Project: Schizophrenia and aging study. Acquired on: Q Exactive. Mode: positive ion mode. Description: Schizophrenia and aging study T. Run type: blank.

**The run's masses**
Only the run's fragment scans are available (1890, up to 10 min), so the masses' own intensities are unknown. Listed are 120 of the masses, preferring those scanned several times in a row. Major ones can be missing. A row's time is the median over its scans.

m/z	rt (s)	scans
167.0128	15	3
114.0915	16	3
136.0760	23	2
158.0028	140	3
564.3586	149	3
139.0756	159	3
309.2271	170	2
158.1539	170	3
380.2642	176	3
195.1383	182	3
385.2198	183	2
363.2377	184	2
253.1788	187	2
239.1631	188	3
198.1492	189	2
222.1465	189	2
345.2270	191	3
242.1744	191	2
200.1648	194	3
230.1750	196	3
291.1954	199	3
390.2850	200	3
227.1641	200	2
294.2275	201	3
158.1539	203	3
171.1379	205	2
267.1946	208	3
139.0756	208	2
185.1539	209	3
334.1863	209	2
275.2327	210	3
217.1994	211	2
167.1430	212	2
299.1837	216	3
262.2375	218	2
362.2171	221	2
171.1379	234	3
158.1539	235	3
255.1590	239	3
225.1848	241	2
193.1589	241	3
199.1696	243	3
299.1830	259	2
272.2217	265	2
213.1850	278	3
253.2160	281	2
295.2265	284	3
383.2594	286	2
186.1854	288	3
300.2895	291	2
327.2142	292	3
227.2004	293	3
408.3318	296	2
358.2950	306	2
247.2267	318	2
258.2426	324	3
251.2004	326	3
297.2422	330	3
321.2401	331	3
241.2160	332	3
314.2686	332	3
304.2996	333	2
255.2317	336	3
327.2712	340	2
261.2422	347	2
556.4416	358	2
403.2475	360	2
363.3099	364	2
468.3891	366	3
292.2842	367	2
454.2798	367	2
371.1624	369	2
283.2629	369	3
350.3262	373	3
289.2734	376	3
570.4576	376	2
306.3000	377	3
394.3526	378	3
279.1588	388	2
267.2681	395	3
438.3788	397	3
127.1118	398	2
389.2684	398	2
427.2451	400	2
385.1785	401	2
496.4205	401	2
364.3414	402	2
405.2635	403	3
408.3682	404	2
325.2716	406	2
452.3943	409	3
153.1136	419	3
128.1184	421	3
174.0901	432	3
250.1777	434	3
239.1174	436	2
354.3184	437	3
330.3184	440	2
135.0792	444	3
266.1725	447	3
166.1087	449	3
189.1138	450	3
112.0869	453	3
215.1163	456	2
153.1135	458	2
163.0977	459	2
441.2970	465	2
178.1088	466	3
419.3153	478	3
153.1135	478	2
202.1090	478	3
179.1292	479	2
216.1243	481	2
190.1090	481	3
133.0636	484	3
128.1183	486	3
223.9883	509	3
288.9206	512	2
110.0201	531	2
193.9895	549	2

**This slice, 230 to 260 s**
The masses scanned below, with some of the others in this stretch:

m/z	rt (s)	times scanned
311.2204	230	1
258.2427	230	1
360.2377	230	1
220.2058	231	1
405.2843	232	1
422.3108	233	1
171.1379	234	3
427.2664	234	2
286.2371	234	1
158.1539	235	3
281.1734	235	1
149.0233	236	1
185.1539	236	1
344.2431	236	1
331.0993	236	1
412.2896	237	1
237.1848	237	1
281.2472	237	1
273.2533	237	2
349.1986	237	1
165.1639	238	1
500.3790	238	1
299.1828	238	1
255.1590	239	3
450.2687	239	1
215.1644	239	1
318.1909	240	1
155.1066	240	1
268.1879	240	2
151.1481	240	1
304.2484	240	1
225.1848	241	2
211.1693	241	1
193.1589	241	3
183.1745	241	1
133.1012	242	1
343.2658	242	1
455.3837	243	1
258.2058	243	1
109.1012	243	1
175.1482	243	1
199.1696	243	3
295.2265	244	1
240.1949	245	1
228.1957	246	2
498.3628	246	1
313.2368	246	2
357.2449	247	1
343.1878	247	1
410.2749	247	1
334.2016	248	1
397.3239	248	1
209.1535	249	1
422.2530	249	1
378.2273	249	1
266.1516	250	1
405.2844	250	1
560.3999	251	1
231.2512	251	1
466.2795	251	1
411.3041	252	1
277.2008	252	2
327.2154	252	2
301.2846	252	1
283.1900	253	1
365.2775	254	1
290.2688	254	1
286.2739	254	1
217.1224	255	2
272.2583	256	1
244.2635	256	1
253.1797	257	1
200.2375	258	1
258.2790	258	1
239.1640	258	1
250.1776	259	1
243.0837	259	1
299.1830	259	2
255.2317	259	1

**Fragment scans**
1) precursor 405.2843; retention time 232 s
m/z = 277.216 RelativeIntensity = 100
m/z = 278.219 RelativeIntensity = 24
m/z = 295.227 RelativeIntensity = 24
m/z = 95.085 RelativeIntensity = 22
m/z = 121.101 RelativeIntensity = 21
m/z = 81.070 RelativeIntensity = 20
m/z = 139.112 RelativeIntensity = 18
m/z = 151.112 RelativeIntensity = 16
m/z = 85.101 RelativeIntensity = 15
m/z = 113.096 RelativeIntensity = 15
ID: Tentatively the lipid MG 18:1;O3 (C21H40O7, [M+H]+). Estimated probability 0.52.
Peaks:
  295.227 C18H31O3+
  277.216 C18H29O2+
  151.112 C10H15O+
  139.112 C9H15O+
  113.096 C7H13O+
  95.085 C7H11+
  85.101 C6H13+
  81.070 C6H9+

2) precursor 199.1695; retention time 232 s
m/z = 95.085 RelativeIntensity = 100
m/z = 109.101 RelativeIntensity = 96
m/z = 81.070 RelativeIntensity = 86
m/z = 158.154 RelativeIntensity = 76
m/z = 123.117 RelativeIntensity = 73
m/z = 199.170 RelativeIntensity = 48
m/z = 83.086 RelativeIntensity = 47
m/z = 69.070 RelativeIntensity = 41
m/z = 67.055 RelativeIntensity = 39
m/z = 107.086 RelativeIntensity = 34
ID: The ion is C12H23O2+. Estimated probability 1.00.
Peaks:
  199.170 C12H23O2+ precursor
  109.101 C8H13+ loss of C4H10O2
  107.086 C8H11+
  95.085 C7H11+ loss of C5H12O2
  83.086 C6H11+ loss of C6H12O2
  81.070 C6H9+ loss of C6H14O2
  69.070 C5H9+ loss of C7H14O2
  67.055 C5H7+ loss of C7H16O2

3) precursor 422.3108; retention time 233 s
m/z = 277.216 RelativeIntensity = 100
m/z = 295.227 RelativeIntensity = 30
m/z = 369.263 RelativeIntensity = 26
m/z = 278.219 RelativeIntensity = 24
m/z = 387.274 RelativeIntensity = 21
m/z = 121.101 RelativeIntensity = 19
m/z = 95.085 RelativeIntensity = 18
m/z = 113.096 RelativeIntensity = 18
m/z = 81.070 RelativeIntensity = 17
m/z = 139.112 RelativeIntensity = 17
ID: Elutes with scan 1, and the two masses fit one molecule, C21H40O7, as [M+H]+ there and [M+NH4]+ here. The ion is then C21H44NO7+.
Peaks:
  387.274 C21H39O6+ loss of H2O + NH3
  369.263 C21H37O5+ loss of 2 H2O + NH3
  295.227 C18H31O3+
  277.216 C18H29O2+
  139.112 C9H15O+
  113.096 C7H13O+
  95.085 C7H11+
  81.070 C6H9+

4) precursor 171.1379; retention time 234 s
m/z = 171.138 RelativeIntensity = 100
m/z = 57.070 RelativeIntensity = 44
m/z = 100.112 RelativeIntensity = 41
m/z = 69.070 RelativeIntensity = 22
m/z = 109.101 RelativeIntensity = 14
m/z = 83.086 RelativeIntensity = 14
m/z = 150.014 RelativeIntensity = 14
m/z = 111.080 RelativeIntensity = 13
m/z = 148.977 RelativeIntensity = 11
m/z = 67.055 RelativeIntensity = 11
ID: Likely formula C10H18O2 ([M+H]+, ion C10H19O2+). Estimated probability 0.93.
Peaks:
  171.138 C10H19O2+ precursor
  111.080 C7H11O+ loss of C3H8O
  109.101 C8H13+ loss of C2H6O2
  83.086 C6H11+ loss of C4H8O2
  69.070 C5H9+ loss of C5H10O2
  67.055 C5H7+ loss of C5H12O2
  57.070 C4H9+ loss of C6H10O2

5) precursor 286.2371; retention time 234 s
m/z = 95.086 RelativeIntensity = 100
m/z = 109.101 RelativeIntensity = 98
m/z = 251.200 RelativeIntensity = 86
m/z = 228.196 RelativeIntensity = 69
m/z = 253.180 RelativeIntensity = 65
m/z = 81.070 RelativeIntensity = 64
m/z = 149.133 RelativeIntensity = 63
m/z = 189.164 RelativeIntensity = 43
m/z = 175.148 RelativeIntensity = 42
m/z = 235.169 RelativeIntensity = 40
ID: The ion is C16H32NO3+. Estimated probability 0.97.
Peaks:
  251.200 C16H27O2+ loss of H2O + NH3
  228.196 C13H26NO2+ loss of C3H6O
  189.164 C14H21+
  175.148 C13H19+
  149.133 C11H17+
  109.101 C8H13+ loss of C8H19NO3
  95.086 C7H11+ loss of C9H21NO3
  81.070 C6H9+

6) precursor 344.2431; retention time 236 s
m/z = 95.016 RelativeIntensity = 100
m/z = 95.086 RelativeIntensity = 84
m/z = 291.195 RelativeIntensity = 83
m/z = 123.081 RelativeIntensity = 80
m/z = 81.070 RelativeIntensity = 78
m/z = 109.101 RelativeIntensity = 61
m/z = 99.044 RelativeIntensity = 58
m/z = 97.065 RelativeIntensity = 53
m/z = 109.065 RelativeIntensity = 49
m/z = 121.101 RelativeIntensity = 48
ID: Best ion formula, uncertain: C18H34NO5+. Estimated probability 0.86.
Peaks:
  291.195 C18H27O3+ loss of 2 H2O + NH3
  109.101 C8H13+
  109.065 C7H9O+
  99.044 C5H7O2+
  97.065 C6H9O+
  95.086 C7H11+
  81.070 C6H9+

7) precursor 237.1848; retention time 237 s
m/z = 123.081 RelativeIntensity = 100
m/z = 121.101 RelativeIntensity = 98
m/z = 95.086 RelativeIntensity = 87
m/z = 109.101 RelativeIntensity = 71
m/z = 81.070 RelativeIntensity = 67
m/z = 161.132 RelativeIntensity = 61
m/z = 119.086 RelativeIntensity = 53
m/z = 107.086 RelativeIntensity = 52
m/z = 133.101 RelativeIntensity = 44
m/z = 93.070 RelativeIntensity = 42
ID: The ion is C15H25O2+. Estimated probability 1.00.
Peaks:
  161.132 C12H17+ loss of C3H8O2
  133.101 C10H13+ loss of C5H12O2
  119.086 C9H11+ loss of C6H14O2
  109.101 C8H13+ loss of C7H12O2
  107.086 C8H11+ loss of C7H14O2
  95.086 C7H11+ loss of C8H14O2
  93.070 C7H9+ loss of C8H16O2
  81.070 C6H9+ loss of C9H16O2

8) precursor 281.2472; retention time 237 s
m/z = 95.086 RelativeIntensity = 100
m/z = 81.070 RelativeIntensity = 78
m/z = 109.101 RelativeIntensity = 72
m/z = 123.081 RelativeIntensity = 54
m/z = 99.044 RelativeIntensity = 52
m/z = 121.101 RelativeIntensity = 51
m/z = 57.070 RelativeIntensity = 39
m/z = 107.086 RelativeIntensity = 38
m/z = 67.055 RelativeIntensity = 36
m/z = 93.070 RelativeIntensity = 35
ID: The ion is C18H33O2+. Estimated probability 1.00.
Peaks:
  109.101 C8H13+ loss of C10H20O2
  107.086 C8H11+ loss of C10H22O2
  99.044 C5H7O2+ loss of C13H26
  95.086 C7H11+ loss of C11H22O2
  93.070 C7H9+ loss of C11H24O2
  81.070 C6H9+
  67.055 C5H7+
  57.070 C4H9+

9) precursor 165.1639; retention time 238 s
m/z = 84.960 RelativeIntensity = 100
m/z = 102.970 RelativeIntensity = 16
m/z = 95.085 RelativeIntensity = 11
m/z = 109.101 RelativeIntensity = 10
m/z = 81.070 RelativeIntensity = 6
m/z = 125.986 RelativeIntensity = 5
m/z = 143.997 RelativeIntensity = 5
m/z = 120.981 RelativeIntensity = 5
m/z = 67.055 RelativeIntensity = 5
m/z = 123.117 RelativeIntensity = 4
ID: Best ion formula, uncertain: C12H21+. Some main peaks are unassigned, so the spectrum may be mixed.

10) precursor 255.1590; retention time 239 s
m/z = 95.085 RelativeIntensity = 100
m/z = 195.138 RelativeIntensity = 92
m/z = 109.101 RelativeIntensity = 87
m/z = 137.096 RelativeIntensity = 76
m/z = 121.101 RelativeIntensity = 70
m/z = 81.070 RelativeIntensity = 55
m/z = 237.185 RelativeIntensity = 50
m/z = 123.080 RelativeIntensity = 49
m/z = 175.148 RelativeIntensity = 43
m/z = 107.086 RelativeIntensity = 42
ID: The ion is C14H23O4+. Estimated probability 0.97.
Peaks:
  195.138 C12H19O2+ loss of C2H4O2
  175.148 C13H19+ loss of CH4O4
  137.096 C9H13O+ loss of C5H10O3
  109.101 C8H13+ loss of C6H10O4
  107.086 C8H11+ loss of C6H12O4
  95.085 C7H11+ loss of C7H12O4
  81.070 C6H9+ loss of C8H14O4

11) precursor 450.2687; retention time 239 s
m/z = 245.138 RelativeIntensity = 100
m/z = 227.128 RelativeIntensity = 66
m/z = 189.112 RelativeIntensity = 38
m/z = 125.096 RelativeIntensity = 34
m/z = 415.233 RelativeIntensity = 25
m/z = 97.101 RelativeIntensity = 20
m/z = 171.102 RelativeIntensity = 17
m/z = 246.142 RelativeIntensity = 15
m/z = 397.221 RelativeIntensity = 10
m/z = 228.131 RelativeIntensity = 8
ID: Best ion formula, uncertain: C21H40NO9+.
Peaks:
  415.233 C21H35O8+ loss of H2O + NH3
  397.221 C21H33O7+ loss of 2 H2O + NH3
  245.138 C12H21O5+
  227.128 C12H19O4+
  189.112 C9H17O4+
  171.102 C9H15O3+
  125.096 C8H13O+
  97.101 C7H13+

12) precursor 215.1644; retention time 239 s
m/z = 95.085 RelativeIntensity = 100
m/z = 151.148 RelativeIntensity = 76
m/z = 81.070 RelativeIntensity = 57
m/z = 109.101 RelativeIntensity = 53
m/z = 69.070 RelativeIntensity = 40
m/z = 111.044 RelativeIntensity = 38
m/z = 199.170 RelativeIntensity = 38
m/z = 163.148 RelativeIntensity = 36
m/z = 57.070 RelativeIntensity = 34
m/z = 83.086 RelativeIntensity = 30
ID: Likely formula C12H22O3 ([M+H]+, ion C12H23O3+). Estimated probability 0.93.
Peaks:
  151.148 C11H19+ loss of CH2O2 + H2O
  111.044 C6H7O2+
  109.101 C8H13+ loss of C4H10O3
  95.085 C7H11+ loss of C5H12O3
  83.086 C6H11+ loss of C6H12O3
  81.070 C6H9+ loss of C6H14O3
  69.070 C5H9+ loss of C7H14O3
  57.070 C4H9+ loss of C8H14O3

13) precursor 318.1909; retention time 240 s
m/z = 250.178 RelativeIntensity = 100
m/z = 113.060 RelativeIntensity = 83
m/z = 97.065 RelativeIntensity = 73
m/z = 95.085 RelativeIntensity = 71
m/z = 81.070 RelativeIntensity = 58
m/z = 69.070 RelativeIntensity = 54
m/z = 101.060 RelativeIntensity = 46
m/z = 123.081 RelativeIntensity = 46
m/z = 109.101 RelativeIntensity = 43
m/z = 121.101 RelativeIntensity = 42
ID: Best ion formula, uncertain: C15H28NO6+. Estimated probability 0.88.
Peaks:
  113.060 C6H9O2+
  109.101 C8H13+
  101.060 C5H9O2+
  97.065 C6H9O+
  95.085 C7H11+
  81.070 C6H9+
  69.070 C5H9+

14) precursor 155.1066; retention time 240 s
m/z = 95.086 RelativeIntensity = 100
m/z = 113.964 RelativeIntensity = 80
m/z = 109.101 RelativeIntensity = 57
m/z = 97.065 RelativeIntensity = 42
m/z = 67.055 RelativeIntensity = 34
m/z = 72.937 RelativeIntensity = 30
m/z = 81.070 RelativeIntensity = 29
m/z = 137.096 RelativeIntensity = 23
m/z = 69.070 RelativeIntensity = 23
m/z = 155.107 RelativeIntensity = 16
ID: The ion is C9H15O2+. May be an in-source fragment. Estimated probability 0.94.
Peaks:
  155.107 C9H15O2+ precursor
  137.096 C9H13O+ loss of H2O
  109.101 C8H13+ loss of CH2O2
  97.065 C6H9O+ loss of C3H6O
  95.086 C7H11+ loss of C2H4O2
  81.070 C6H9+ loss of C3H6O2
  69.070 C5H9+ loss of C4H6O2
  67.055 C5H7+ loss of C4H8O2

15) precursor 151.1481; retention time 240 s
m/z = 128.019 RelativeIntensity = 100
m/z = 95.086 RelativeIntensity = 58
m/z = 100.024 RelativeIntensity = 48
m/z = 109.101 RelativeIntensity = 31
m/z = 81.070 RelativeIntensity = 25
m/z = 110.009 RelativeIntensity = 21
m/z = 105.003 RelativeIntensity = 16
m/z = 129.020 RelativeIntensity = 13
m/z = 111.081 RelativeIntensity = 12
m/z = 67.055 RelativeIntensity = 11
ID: The ion is C11H19+. Some main peaks are unassigned, so the spectrum may be mixed.

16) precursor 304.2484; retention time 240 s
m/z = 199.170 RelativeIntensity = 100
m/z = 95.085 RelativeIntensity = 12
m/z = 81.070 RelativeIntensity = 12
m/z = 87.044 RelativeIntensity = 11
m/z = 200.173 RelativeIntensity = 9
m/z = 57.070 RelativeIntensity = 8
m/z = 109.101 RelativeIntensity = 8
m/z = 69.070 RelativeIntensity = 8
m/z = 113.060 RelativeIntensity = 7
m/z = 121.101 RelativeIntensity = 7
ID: Likely formula C16H30O4 ([M+NH4]+, ion C16H34NO4+). Estimated probability 0.72.
Peaks:
  199.170 C12H23O2+ loss of C4H11NO2
  113.060 C6H9O2+
  109.101 C8H13+
  95.085 C7H11+
  87.044 C4H7O2+
  81.070 C6H9+
  69.070 C5H9+
  57.070 C4H9+

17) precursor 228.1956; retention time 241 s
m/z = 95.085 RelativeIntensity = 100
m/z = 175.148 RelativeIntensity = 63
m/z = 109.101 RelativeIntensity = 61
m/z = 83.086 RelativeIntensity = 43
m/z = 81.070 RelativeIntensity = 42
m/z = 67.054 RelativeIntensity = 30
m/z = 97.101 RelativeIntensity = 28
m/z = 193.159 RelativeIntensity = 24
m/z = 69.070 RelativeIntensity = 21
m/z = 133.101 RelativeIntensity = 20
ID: The ion is C13H26NO2+. Estimated probability 1.00.
Peaks:
  193.159 C13H21O+ loss of H2O + NH3
  175.148 C13H19+ loss of 2 H2O + NH3
  133.101 C10H13+
  109.101 C8H13+ loss of C5H13NO2
  97.101 C7H13+ loss of C6H13NO2
  95.085 C7H11+ loss of C6H15NO2
  83.086 C6H11+ loss of C7H15NO2
  81.070 C6H9+ loss of C7H17NO2
  69.070 C5H9+ loss of C8H17NO2
  67.054 C5H7+ loss of C8H19NO2

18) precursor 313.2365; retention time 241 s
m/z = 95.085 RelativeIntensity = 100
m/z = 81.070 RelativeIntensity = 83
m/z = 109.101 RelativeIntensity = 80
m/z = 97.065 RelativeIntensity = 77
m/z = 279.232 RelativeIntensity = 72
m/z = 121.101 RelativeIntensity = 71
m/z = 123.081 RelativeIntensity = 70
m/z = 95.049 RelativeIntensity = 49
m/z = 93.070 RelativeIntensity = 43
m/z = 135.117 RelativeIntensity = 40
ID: The ion is C18H33O4+. Estimated probability 1.00.
Peaks:
  135.117 C10H15+ loss of C8H18O4
  109.101 C8H13+
  97.065 C6H9O+
  95.085 C7H11+
  95.049 C6H7O+
  93.070 C7H9+
  81.070 C6H9+

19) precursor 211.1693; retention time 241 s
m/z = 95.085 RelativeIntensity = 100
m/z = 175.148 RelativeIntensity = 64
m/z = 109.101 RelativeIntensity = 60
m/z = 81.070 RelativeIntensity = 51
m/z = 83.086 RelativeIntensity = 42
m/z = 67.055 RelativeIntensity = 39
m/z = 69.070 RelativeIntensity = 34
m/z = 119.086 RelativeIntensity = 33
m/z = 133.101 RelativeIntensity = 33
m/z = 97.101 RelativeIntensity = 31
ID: The ion is C13H23O2+. Estimated probability 1.00.
Peaks:
  175.148 C13H19+ loss of 2 H2O
  133.101 C10H13+
  109.101 C8H13+ loss of C5H10O2
  97.101 C7H13+ loss of C6H10O2
  95.085 C7H11+ loss of C6H12O2
  83.086 C6H11+ loss of C7H12O2
  81.070 C6H9+ loss of C7H14O2
  69.070 C5H9+ loss of C8H14O2
  67.055 C5H7+ loss of C8H16O2

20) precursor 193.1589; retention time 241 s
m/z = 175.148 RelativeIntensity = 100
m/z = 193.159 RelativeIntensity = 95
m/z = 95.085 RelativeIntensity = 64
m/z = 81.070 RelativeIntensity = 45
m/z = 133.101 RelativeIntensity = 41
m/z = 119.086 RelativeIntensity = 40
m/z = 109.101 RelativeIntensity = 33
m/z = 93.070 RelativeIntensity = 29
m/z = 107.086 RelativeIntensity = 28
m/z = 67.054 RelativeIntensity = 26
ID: The ion is C13H21O+. May be an in-source fragment. Estimated probability 1.00.
Peaks:
  193.159 C13H21O+ precursor
  175.148 C13H19+ loss of H2O
  133.101 C10H13+ loss of C3H8O
  119.086 C9H11+ loss of C4H10O
  109.101 C8H13+ loss of C5H8O
  107.086 C8H11+ loss of C5H10O
  95.085 C7H11+ loss of C6H10O
  93.070 C7H9+ loss of C6H12O
  81.070 C6H9+ loss of C7H12O
  67.054 C5H7+ loss of C8H14O

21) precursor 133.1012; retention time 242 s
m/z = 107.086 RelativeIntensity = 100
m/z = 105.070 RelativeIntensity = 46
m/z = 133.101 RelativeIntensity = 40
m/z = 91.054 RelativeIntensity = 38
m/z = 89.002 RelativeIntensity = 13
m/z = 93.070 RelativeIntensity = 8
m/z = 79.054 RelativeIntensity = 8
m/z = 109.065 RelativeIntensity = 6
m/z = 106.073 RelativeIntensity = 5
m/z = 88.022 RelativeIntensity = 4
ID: The ion is C10H13+. Estimated probability 0.99.
Peaks:
  133.101 C10H13+ precursor
  107.086 C8H11+ loss of C2H2
  105.070 C8H9+ loss of C2H4
  93.070 C7H9+ loss of C3H4
  91.054 C7H7+ loss of C3H6
  79.054 C6H7+ loss of C4H6

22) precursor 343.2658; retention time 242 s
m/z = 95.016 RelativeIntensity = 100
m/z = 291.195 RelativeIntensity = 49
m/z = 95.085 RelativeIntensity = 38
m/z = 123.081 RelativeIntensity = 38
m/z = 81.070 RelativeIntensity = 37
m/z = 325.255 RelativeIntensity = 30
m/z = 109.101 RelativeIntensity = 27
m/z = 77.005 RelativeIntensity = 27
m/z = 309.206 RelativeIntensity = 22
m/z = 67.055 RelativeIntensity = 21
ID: Losses from the precursor: H2O to 325.255. Small ions: 109.101 C8H13+, 95.085 C7H11+, 81.070 C6H9+, 67.055 C5H7+.

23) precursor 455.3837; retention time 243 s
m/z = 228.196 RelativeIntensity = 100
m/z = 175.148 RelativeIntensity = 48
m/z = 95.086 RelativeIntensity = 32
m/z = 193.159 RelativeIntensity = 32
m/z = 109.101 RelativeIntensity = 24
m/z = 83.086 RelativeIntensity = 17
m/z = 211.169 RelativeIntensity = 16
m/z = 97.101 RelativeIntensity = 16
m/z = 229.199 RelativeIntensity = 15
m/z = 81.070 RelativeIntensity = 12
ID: Best ion formula, uncertain: C26H51N2O4+. Estimated probability 0.61.
Peaks:
  228.196 C13H26NO2+
  211.169 C13H23O2+
  193.159 C13H21O+
  175.148 C13H19+
  109.101 C8H13+
  97.101 C7H13+
  95.086 C7H11+
  83.086 C6H11+
  81.070 C6H9+

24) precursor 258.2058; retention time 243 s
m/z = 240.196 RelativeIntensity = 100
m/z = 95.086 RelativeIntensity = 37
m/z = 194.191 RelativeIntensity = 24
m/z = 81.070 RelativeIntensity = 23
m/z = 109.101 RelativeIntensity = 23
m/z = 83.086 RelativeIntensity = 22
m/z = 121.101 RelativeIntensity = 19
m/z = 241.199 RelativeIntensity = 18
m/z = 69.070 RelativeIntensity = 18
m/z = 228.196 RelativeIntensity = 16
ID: Likely formula C14H27NO3 ([M+H]+, ion C14H28NO3+). Estimated probability 0.94.
Ranked candidates for C14H27NO3 [M+H]+:
  14-amino-14-oxotetradecanoic acid, NC(=O)CCCCCCCCCCCCC(=O)O (in silico) (12%)
  14-amino-7-oxotetradecanoic acid, NCCCCCCCC(=O)CCCCCC(=O)O (6%)
  not listed (82%)
Peaks:
  240.196 C14H26NO2+ loss of H2O
  228.196 C13H26NO2+ loss of CH2O
  194.191 C13H24N+ loss of CH2O2 + H2O
  109.101 C8H13+ loss of C6H15NO3
  95.086 C7H11+ loss of C7H17NO3
  83.086 C6H11+ loss of C8H17NO3
  81.070 C6H9+ loss of C8H19NO3
  69.070 C5H9+ loss of C9H19NO3

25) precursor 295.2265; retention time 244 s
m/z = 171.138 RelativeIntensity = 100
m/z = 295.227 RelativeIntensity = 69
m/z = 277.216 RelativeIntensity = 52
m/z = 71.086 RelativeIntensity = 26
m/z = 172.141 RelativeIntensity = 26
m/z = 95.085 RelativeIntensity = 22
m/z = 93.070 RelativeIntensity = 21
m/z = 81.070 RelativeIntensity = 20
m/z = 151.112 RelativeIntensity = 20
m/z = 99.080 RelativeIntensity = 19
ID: The ion is C18H31O3+. Estimated probability 1.00.
Peaks:
  295.227 C18H31O3+ precursor
  277.216 C18H29O2+ loss of H2O
  171.138 C10H19O2+ loss of C8H12O
  151.112 C10H15O+ loss of C8H16O2
  99.080 C6H11O+ loss of C12H20O2
  95.085 C7H11+
  93.070 C7H9+
  81.070 C6H9+
  71.086 C5H11+

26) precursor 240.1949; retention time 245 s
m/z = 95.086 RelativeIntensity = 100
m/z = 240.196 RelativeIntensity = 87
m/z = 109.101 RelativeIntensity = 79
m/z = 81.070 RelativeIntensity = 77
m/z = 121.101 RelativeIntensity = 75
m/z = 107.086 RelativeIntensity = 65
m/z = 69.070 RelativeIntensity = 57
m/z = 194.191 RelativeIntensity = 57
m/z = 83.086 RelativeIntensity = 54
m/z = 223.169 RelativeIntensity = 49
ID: Appears at about the same time as scan 24, and together they fit one molecule, C14H27NO3, as [M+H]+ there and [M+H-H2O]+ here. That would make the ion C14H26NO2+.
Peaks:
  240.196 C14H26NO2+ precursor
  223.169 C14H23O2+ loss of NH3
  194.191 C13H24N+ loss of CH2O2
  109.101 C8H13+ loss of C6H13NO2
  107.086 C8H11+ loss of C6H15NO2
  95.086 C7H11+ loss of C7H15NO2
  83.086 C6H11+ loss of C8H15NO2
  81.070 C6H9+ loss of C8H17NO2
  69.070 C5H9+ loss of C9H17NO2

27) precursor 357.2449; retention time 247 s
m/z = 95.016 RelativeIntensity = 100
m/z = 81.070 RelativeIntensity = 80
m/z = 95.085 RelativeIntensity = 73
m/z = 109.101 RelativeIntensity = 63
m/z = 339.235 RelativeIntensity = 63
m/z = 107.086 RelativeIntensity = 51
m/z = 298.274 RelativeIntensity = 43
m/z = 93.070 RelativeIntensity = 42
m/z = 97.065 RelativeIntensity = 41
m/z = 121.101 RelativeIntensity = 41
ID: Candidate ion formulas, none certain: C20H37O3S+, score 0.37. Losses from the precursor: H2O to 339.235. Small ions: 109.101 C8H13+, 107.086 C8H11+, 97.065 C6H9O+, 95.085 C7H11+, 93.070 C7H9+, 81.070 C6H9+.

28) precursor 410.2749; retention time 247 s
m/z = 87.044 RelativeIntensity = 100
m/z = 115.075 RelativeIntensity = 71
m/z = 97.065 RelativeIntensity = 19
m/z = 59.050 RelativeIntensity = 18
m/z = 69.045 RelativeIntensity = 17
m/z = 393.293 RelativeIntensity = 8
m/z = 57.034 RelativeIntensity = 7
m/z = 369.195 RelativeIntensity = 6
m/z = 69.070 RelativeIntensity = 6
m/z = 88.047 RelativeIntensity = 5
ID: Best ion formula, uncertain: C19H40NO8+. Estimated probability 0.70.
Peaks:
  115.075 C6H11O2+
  97.065 C6H9O+
  87.044 C4H7O2+
  69.070 C5H9+
  59.050 C3H7O+
  57.034 C3H5O+

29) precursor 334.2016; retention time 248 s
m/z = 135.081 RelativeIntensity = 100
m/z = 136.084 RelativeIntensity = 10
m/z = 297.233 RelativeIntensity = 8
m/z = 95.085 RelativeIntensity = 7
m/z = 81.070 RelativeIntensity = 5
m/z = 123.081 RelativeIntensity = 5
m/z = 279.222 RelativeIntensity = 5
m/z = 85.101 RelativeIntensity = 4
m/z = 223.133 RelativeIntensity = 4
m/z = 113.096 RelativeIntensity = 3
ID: Best ion formula, uncertain: C19H28NO4+. Estimated probability 0.84.
Peaks:
  135.081 C9H11O+ loss of C10H17NO3
  95.085 C7H11+
  81.070 C6H9+

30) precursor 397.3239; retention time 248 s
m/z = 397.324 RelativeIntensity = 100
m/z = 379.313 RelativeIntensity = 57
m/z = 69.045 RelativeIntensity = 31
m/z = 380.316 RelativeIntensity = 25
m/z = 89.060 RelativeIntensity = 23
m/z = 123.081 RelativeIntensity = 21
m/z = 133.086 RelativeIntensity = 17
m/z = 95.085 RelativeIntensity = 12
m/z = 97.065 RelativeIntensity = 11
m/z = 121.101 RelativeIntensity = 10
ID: Losses from the precursor: H2O to 379.313. Small ions: 133.086 C6H13O3+, 97.065 C6H9O+, 95.085 C7H11+, 89.060 C4H9O2+, 69.045 C3H5N2+. Possible markers: 133.086 (polyethylene glycol unit), 89.060 (polyethylene glycol unit).

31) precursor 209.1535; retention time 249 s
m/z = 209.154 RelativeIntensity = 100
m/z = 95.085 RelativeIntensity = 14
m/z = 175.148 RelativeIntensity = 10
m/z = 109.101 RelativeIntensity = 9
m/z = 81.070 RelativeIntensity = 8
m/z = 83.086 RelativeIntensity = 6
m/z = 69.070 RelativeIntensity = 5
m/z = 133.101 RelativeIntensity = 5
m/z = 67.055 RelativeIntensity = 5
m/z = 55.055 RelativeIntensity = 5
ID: Likely formula C13H20O2 ([M+H]+, ion C13H21O2+). Estimated probability 0.88.
Peaks:
  209.154 C13H21O2+ precursor
  133.101 C10H13+ loss of C3H8O2
  109.101 C8H13+ loss of C5H8O2
  95.085 C7H11+ loss of C6H10O2
  83.086 C6H11+ loss of C7H10O2
  81.070 C6H9+ loss of C7H12O2
  69.070 C5H9+ loss of C8H12O2
  67.055 C5H7+ loss of C8H14O2
  55.055 C4H7+ loss of C9H14O2

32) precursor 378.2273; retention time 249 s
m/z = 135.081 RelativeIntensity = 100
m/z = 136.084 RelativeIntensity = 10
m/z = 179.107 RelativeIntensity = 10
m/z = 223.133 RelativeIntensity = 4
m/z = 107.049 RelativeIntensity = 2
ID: [M+NH4]+ of C21H28O5, probably CC(C)(c1ccc(OCCO)cc1)c1ccc(OCCOCCO)cc1. Estimated probability 0.77.
Ranked candidates for C21H28O5 [M+NH4]+:
  CC(C)(c1ccc(OCCO)cc1)c1ccc(OCCOCCO)cc1 (77%)
  not listed (23%)
Peaks:
  179.107 C11H15O2+ from *C(C)(C)c1ccc(OCCO)cc1
  135.081 C9H11O+

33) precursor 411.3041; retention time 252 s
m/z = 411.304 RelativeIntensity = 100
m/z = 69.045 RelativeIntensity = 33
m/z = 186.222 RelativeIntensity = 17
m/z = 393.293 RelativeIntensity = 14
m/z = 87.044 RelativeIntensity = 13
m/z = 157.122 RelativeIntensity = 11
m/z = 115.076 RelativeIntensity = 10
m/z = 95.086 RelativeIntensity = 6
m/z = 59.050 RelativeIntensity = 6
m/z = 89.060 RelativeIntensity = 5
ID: Candidate ion formulas, none certain: C23H43N2O2S+, score 0.76. The first would be C23H42N2O2S as [M+H]+. Under C23H43N2O2S+: peaks explained: 393.293 C23H41N2OS+, 186.222 C12H28N+, 157.122 C9H17O2+, 115.076 C6H11O2+, 95.086 C7H11+, 87.044 C4H7O2+, 69.045 C3H5N2+, 59.050 C3H7O+. Losses from the precursor: H2O to 393.293.

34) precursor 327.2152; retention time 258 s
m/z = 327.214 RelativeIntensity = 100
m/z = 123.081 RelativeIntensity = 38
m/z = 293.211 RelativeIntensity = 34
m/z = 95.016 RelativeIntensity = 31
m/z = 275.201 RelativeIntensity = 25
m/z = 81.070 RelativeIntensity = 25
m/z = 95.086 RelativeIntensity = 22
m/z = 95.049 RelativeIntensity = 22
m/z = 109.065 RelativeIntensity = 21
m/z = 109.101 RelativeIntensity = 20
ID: Small ions: 109.101 C8H13+, 109.065 C7H9O+, 95.086 C7H11+, 95.049 C6H7O+, 81.070 C6H9+.

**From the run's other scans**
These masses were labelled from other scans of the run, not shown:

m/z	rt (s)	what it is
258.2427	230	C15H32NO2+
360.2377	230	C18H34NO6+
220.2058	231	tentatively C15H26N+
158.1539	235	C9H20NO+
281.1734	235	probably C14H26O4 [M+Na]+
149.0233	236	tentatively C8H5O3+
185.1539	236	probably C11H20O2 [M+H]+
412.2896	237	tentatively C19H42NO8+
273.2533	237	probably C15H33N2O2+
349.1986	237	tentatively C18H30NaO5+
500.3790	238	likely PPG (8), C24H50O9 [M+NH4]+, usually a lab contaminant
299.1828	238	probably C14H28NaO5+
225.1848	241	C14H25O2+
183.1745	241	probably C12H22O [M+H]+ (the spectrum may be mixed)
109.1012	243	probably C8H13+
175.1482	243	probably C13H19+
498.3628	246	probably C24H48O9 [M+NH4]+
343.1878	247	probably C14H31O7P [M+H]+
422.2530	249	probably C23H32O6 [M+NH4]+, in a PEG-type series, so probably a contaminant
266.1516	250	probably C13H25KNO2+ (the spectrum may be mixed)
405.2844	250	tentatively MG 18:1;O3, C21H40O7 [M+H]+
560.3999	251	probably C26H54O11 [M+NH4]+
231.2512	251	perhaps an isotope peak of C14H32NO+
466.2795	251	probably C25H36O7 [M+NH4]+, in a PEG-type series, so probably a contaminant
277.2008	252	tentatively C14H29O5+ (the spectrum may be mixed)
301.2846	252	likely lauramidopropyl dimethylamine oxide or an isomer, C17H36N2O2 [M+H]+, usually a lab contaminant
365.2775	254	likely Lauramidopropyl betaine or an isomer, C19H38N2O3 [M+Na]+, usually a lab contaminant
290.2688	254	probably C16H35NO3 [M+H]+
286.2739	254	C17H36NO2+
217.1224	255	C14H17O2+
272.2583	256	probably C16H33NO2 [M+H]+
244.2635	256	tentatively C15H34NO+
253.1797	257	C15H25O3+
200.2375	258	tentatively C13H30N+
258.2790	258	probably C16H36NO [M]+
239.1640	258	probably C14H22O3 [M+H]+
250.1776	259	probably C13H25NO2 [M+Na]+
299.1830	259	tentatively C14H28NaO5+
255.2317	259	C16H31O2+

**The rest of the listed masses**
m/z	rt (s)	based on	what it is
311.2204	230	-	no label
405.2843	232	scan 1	tentatively MG 18:1;O3, C21H40O7 [M+H]+
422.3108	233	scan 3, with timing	probably [M+NH4]+ of the molecule that gives 405.2843 (tentatively MG 18:1;O3)
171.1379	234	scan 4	probably C10H18O2 [M+H]+
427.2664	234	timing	probably [M+Na]+ of the molecule that gives 405.2843 (tentatively MG 18:1;O3)
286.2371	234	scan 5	C16H32NO3+
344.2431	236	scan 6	tentatively C18H34NO5+
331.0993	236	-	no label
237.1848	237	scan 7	C15H25O2+
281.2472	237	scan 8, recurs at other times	C18H33O2+ (perhaps background, or a peak's tail)
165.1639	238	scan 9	tentatively C12H21+ (the spectrum may be mixed)
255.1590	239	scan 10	C14H23O4+
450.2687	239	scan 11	tentatively C21H40NO9+
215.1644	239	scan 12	probably C12H22O3 [M+H]+
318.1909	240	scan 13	tentatively C15H28NO6+
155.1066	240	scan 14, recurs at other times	C9H15O2+ (perhaps background, or a peak's tail)
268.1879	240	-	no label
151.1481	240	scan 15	probably C11H19+ (the spectrum may be mixed)
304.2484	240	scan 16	probably C16H30O4 [M+NH4]+
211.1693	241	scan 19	C13H23O2+
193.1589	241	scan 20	C13H21O+
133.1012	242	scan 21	C10H13+
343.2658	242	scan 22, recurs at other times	no label (perhaps background, or a peak's tail)
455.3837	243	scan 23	tentatively C26H51N2O4+
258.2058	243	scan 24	probably C14H27NO3 [M+H]+
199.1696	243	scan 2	C12H23O2+
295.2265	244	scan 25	C18H31O3+
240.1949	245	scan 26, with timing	probably [M+H-H2O]+ of the molecule that gives 258.2058 (C14H27NO3)
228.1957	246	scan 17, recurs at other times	C13H26NO2+ (perhaps background, or a peak's tail)
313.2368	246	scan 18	C18H33O4+
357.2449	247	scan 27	no label
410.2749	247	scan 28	tentatively C19H40NO8+
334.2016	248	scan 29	tentatively C19H28NO4+, in a PEG-type series, so probably a contaminant
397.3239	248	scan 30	no label
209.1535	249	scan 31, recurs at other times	probably C13H20O2 [M+H]+ (perhaps background, or a peak's tail)
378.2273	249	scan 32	likely CC(C)(c1ccc(OCCO)cc1)c1ccc(OCCOCCO)cc1, C21H28O5 [M+NH4]+, usually a lab contaminant
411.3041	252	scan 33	no label
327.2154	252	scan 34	no label
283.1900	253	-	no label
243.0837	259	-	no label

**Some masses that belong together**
- At 232 s, 3 masses probably come from one molecule, tentatively MG 18:1;O3 (C21H40O7): 405.2843 [M+H]+, 427.2664 [M+Na]+ and 422.3108 [M+NH4]+.
- At 243 s, 2 masses probably come from one molecule, C14H27NO3: 258.2058 [M+H]+ and 240.1949 [M+H-H2O]+.